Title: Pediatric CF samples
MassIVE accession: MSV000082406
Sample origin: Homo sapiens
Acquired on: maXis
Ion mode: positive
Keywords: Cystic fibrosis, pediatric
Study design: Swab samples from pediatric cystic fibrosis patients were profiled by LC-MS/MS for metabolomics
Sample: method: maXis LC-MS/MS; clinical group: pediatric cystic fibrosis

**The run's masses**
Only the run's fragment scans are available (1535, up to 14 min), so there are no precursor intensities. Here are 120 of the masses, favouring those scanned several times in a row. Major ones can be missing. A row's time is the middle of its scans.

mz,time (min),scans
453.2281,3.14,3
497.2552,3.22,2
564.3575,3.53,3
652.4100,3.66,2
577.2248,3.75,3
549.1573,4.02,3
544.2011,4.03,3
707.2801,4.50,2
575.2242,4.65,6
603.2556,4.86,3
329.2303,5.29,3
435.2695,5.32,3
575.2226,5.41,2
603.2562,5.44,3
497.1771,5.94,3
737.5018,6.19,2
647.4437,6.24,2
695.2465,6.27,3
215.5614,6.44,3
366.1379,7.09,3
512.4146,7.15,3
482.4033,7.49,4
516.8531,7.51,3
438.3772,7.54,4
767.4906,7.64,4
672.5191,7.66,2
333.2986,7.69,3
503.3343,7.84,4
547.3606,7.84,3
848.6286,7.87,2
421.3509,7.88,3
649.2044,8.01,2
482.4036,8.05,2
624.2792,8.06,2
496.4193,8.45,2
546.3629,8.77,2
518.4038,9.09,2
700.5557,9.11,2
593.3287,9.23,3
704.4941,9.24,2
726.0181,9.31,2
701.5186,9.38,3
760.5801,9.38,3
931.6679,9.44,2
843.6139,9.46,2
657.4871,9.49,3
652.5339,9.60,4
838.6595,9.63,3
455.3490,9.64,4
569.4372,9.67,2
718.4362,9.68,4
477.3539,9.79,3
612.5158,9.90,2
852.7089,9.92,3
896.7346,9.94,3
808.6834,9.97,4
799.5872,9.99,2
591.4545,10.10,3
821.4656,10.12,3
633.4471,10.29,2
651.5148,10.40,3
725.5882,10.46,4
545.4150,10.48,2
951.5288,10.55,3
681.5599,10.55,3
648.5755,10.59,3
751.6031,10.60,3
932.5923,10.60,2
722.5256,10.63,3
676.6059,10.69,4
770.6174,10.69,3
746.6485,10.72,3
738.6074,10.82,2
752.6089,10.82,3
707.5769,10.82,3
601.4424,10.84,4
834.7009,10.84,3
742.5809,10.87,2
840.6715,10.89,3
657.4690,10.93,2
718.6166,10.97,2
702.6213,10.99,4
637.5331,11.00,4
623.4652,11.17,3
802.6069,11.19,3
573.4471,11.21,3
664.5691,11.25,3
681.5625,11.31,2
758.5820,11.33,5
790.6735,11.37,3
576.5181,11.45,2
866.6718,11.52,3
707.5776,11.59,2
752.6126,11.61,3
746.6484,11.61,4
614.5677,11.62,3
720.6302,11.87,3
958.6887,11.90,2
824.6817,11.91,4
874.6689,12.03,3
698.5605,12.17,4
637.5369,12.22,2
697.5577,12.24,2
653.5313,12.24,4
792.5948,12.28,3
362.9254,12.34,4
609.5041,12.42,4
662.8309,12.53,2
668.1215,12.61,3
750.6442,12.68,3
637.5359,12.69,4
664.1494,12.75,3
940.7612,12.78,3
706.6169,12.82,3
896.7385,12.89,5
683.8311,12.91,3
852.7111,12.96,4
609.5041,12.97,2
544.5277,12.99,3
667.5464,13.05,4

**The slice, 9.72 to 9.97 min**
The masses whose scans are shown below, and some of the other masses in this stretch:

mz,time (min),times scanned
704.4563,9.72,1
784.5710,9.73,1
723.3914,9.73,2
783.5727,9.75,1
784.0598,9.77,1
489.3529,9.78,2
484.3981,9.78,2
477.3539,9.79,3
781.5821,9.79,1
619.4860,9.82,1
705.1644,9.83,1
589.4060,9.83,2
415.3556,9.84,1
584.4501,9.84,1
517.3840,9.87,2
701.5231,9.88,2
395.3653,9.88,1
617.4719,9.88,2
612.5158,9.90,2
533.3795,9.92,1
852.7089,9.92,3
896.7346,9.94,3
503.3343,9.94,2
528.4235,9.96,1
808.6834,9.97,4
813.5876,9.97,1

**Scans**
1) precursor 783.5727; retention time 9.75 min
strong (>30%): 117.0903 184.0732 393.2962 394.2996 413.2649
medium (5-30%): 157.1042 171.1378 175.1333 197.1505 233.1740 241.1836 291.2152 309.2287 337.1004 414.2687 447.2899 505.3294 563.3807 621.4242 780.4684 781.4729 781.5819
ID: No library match. No formula scored well. By mass alone: 171.1378 C10H19O2+.

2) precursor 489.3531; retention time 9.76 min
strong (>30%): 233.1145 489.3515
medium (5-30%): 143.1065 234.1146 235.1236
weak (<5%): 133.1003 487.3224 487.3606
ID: Ion C28H50NaO5+, likely [M+Na]+ of C28H50O5; structure open. This scan alone may not settle the call.
Peak assignments: 489.3515 = C28H50NaO5+ precursor; 233.1145 = C12H18NaO3+; 143.1065 = C8H15O2+; 133.1003 = C10H13+

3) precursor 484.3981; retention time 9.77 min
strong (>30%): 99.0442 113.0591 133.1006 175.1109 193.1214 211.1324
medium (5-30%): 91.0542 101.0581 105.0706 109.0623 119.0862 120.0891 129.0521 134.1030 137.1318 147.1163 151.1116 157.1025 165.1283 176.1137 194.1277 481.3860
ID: Appears at about the same time as scan 2, and the two masses fit one molecule, C28H50O5, as [M+Na]+ there and [M+NH4]+ here. So this ion is probably C28H54NO5+.
Peak assignments: 211.1324 = C12H19O3+; 193.1214 = C12H17O2+; 175.1109 = C12H15O+; 151.1116 = C10H15O+; 147.1163 = C11H15+; 137.1318 = C10H17+; 133.1006 = C10H13+; 113.0591 = C6H9O2+; 99.0442 = C5H7O2+; 91.0542 = C7H7+

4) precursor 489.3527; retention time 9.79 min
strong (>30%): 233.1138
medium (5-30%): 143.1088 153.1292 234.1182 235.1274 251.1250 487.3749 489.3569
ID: Ion C28H50NaO5+, likely [M+Na]+ of C28H50O5; structure open. This scan alone may not settle the call.
Peak assignments: 489.3569 = C28H50NaO5+ precursor; 251.1250 = C12H20NaO4+; 233.1138 = C12H18NaO3+

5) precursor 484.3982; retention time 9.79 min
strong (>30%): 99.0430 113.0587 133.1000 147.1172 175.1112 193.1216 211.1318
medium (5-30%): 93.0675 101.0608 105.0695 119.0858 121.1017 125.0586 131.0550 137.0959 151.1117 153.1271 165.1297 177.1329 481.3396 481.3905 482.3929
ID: Comes out with scan 2, and together they fit one molecule, C28H50O5, as [M+Na]+ there and [M+NH4]+ here. That would make the ion C28H54NO5+.
Peak assignments: 211.1318 = C12H19O3+; 193.1216 = C12H17O2+; 175.1112 = C12H15O+; 153.1271 = C10H17O+; 151.1117 = C10H15O+; 147.1172 = C11H15+; 137.0959 = C9H13O+; 133.1000 = C10H13+; 125.0586 = C7H9O2+; 121.1017 = C9H13+; 119.0858 = C9H11+; 113.0587 = C6H9O2+; 105.0695 = C8H9+; 99.0430 = C5H7O2+

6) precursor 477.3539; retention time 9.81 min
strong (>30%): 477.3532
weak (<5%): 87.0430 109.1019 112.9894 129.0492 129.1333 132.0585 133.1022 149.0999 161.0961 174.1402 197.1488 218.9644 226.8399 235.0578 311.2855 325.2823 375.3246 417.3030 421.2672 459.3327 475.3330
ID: Best ion formula, uncertain: C29H49O5+. This scan alone may not settle the call.

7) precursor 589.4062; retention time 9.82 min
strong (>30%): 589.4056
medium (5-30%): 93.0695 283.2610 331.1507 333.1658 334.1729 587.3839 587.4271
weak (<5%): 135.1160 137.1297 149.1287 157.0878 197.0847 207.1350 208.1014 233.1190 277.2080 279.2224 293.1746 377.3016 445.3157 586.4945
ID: Best ion formula, uncertain: C35H57O7+. This scan alone may not settle the call.

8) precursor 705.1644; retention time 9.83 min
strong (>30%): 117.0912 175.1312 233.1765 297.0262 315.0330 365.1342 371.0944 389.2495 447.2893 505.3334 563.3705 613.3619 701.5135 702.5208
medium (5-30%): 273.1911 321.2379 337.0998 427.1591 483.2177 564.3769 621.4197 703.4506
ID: Best ion formula, uncertain: C30H34NaO18+. This scan alone may not settle the call.

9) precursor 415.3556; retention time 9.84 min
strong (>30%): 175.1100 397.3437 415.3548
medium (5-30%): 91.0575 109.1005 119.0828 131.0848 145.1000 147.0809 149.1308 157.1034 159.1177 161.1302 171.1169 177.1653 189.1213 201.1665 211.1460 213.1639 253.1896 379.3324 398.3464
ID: Ion formula C28H47O2+; adduct and structure open.

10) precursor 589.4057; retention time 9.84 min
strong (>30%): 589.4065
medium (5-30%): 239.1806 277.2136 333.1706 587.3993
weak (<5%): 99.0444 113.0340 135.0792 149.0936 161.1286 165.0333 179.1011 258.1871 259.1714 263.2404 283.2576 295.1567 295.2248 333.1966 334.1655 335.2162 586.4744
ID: Best ion formula, uncertain: C35H57O7+. This scan alone may not settle the call.

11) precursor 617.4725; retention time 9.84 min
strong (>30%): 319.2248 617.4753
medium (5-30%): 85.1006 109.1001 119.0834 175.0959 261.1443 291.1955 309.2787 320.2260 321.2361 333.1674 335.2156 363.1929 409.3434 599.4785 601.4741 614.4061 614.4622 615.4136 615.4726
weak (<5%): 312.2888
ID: Best ion formula, uncertain: C36H66NaO6+. This scan alone may not settle the call.

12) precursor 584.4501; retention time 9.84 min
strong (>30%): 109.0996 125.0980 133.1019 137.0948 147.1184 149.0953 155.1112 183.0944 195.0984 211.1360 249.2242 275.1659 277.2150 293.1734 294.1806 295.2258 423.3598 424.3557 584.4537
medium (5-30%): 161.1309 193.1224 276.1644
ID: Best ion formula, uncertain: C33H62NO7+.
Peak assignments: 584.4537 = C33H62NO7+ precursor; 423.3598 = C30H47O+; 295.2258 = C18H31O3+; 294.1806 = C17H26O4+•; 293.1734 = C17H25O4+; 277.2150 = C18H29O2+; 275.1659 = C20H21N+•; 211.1360 = C15H17N+•; 193.1224 = C12H17O2+; 149.0953 = C10H13O+; 137.0948 = C9H13O+

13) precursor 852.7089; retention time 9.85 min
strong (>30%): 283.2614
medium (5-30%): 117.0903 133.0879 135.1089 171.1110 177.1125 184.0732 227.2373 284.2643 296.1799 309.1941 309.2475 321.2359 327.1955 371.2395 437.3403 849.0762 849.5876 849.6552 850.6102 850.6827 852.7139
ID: Best ion formula, uncertain: C54H94NO6+.
Peak assignments: 852.7139 = C54H94NO6+ precursor; 437.3403 = C30H45O2+; 327.1955 = C21H27O3+; 283.2614 = C18H35O2+; 227.2373 = C15H31O+; 117.0903 = C6H13O2+

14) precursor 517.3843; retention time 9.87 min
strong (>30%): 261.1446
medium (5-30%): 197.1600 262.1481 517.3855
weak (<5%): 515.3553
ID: Best ion formula, uncertain: C30H54NaO5+.
Peak assignments: 517.3855 = C30H54NaO5+ precursor; 261.1446 = C14H22NaO3+

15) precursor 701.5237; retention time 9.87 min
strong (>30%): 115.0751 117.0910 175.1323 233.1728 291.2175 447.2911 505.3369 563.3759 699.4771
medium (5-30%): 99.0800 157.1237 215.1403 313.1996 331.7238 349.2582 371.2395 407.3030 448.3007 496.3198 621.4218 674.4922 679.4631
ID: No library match. No formula scored well. By mass alone: 117.0910 C6H13O2+, 115.0751 C6H11O2+.

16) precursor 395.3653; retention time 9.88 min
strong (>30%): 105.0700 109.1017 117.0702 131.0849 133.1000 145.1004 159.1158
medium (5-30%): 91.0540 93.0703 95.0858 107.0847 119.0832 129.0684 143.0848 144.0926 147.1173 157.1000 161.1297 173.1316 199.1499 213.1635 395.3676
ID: Best ion formula, uncertain: C29H47+. Likely class: Steroids and steroid derivatives.
Peak assignments: 395.3676 = C29H47+ precursor; 213.1635 = C16H21+; 173.1316 = C13H17+; 159.1158 = C12H15+; 157.1000 = C12H13+; 147.1173 = C11H15+; 145.1004 = C11H13+; 144.0926 = C11H12+•; 143.0848 = C11H11+; 133.1000 = C10H13+; 131.0849 = C10H11+; 117.0702 = C9H9+; 109.1017 = C8H13+; 107.0847 = C8H11+; 105.0700 = C8H9+; 95.0858 = C7H11+; 93.0703 = C7H9+; 91.0540 = C7H7+
Possible structures (probability): Ikshusterol, CCC(CCC(C)C1CCC2C3C(O)C=C4CC(O)CCC4(C)C3CCC12C)C(C)C as [M+H-2H2O]+, p=0.19; Stigmast-4-ene-3,6-diol, CCC(CCC(C)C1CCC2C3CC(O)C4=CC(O)CCC4(C)C3CCC12C)C(C)C as [M+H-2H2O]+, p=0.04; CCC(CCC(C)C1CCC2C3C=CC4=CC=CCC4(C)C3CCC12C)C(C)C as [M+H]+, p=0.04; none of these, p=0.73

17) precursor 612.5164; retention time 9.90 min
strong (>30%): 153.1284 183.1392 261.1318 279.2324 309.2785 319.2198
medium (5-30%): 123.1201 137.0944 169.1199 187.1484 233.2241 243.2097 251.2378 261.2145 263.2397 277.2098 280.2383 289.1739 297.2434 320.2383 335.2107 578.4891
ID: Best ion formula, uncertain: C36H70NO6+.

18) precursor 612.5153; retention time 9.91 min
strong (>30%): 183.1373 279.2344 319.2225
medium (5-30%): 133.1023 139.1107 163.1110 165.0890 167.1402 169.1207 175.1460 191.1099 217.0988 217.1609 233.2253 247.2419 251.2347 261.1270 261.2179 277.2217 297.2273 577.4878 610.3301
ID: Best ion formula, uncertain: C36H70NO6+. Another ion of the same compound would help confirm this.

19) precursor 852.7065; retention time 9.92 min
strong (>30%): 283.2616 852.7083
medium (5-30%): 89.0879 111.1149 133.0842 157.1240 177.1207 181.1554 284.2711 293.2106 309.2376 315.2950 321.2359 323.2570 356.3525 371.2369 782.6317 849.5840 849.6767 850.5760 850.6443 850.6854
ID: Best ion formula, uncertain: C54H94NO6+.
Peak assignments: 852.7083 = C54H94NO6+ precursor; 371.2369 = C27H31O+; 356.3525 = C22H46NO2+; 323.2570 = C20H35O3+; 293.2106 = C18H29O3+; 283.2616 = C18H35O2+

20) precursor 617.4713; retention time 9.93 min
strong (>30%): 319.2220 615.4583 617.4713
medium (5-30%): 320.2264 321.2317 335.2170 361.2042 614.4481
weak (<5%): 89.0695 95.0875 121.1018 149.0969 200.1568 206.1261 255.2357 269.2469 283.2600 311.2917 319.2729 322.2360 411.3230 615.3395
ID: Best ion formula, uncertain: C36H66NaO6+. This scan alone may not settle the call.

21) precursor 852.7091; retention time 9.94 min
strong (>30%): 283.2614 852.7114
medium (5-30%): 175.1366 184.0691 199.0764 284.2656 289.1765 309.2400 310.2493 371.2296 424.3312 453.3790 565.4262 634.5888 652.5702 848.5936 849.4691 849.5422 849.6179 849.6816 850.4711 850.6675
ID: Best ion formula, uncertain: C54H94NO6+.
Peak assignments: 852.7114 = C54H94NO6+ precursor; 634.5888 = C44H76NO+; 565.4262 = C37H57O4+; 309.2400 = C19H33O3+; 283.2614 = C18H35O2+

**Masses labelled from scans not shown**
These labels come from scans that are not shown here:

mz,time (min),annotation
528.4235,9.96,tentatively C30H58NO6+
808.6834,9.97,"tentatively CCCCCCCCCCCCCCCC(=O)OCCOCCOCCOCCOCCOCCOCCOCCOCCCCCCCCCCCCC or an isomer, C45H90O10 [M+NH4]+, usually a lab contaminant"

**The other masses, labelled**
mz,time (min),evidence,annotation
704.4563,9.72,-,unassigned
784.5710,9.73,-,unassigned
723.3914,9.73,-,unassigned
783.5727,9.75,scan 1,unassigned
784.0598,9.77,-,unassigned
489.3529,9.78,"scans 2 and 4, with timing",probably [M+Na]+ of the molecule that gives 484.3981 (C28H50O5)
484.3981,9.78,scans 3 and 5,probably C28H50O5 [M+NH4]+
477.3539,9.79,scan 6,tentatively C29H49O5+
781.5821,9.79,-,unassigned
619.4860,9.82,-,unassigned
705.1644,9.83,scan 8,tentatively C30H34NaO18+
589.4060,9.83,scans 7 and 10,tentatively C35H57O7+
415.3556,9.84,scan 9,probably C28H47O2+
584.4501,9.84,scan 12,tentatively C33H62NO7+
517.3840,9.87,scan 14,tentatively C30H54NaO5+
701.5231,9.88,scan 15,unassigned
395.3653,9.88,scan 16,tentatively C29H47+
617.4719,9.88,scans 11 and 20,tentatively C36H66NaO6+
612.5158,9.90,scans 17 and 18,tentatively C36H70NO6+
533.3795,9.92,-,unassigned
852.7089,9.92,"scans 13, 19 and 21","tentatively C54H94NO6+, in a PEG-type series, so probably a contaminant"
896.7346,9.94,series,"probably a PEG-type polymer or detergent, one of a series with steps of C2H4O"
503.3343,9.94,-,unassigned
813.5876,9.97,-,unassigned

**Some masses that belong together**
- At 9.78 min, 2 masses probably come from one molecule, C28H50O5: 484.3981 [M+NH4]+ and 489.3529 [M+Na]+.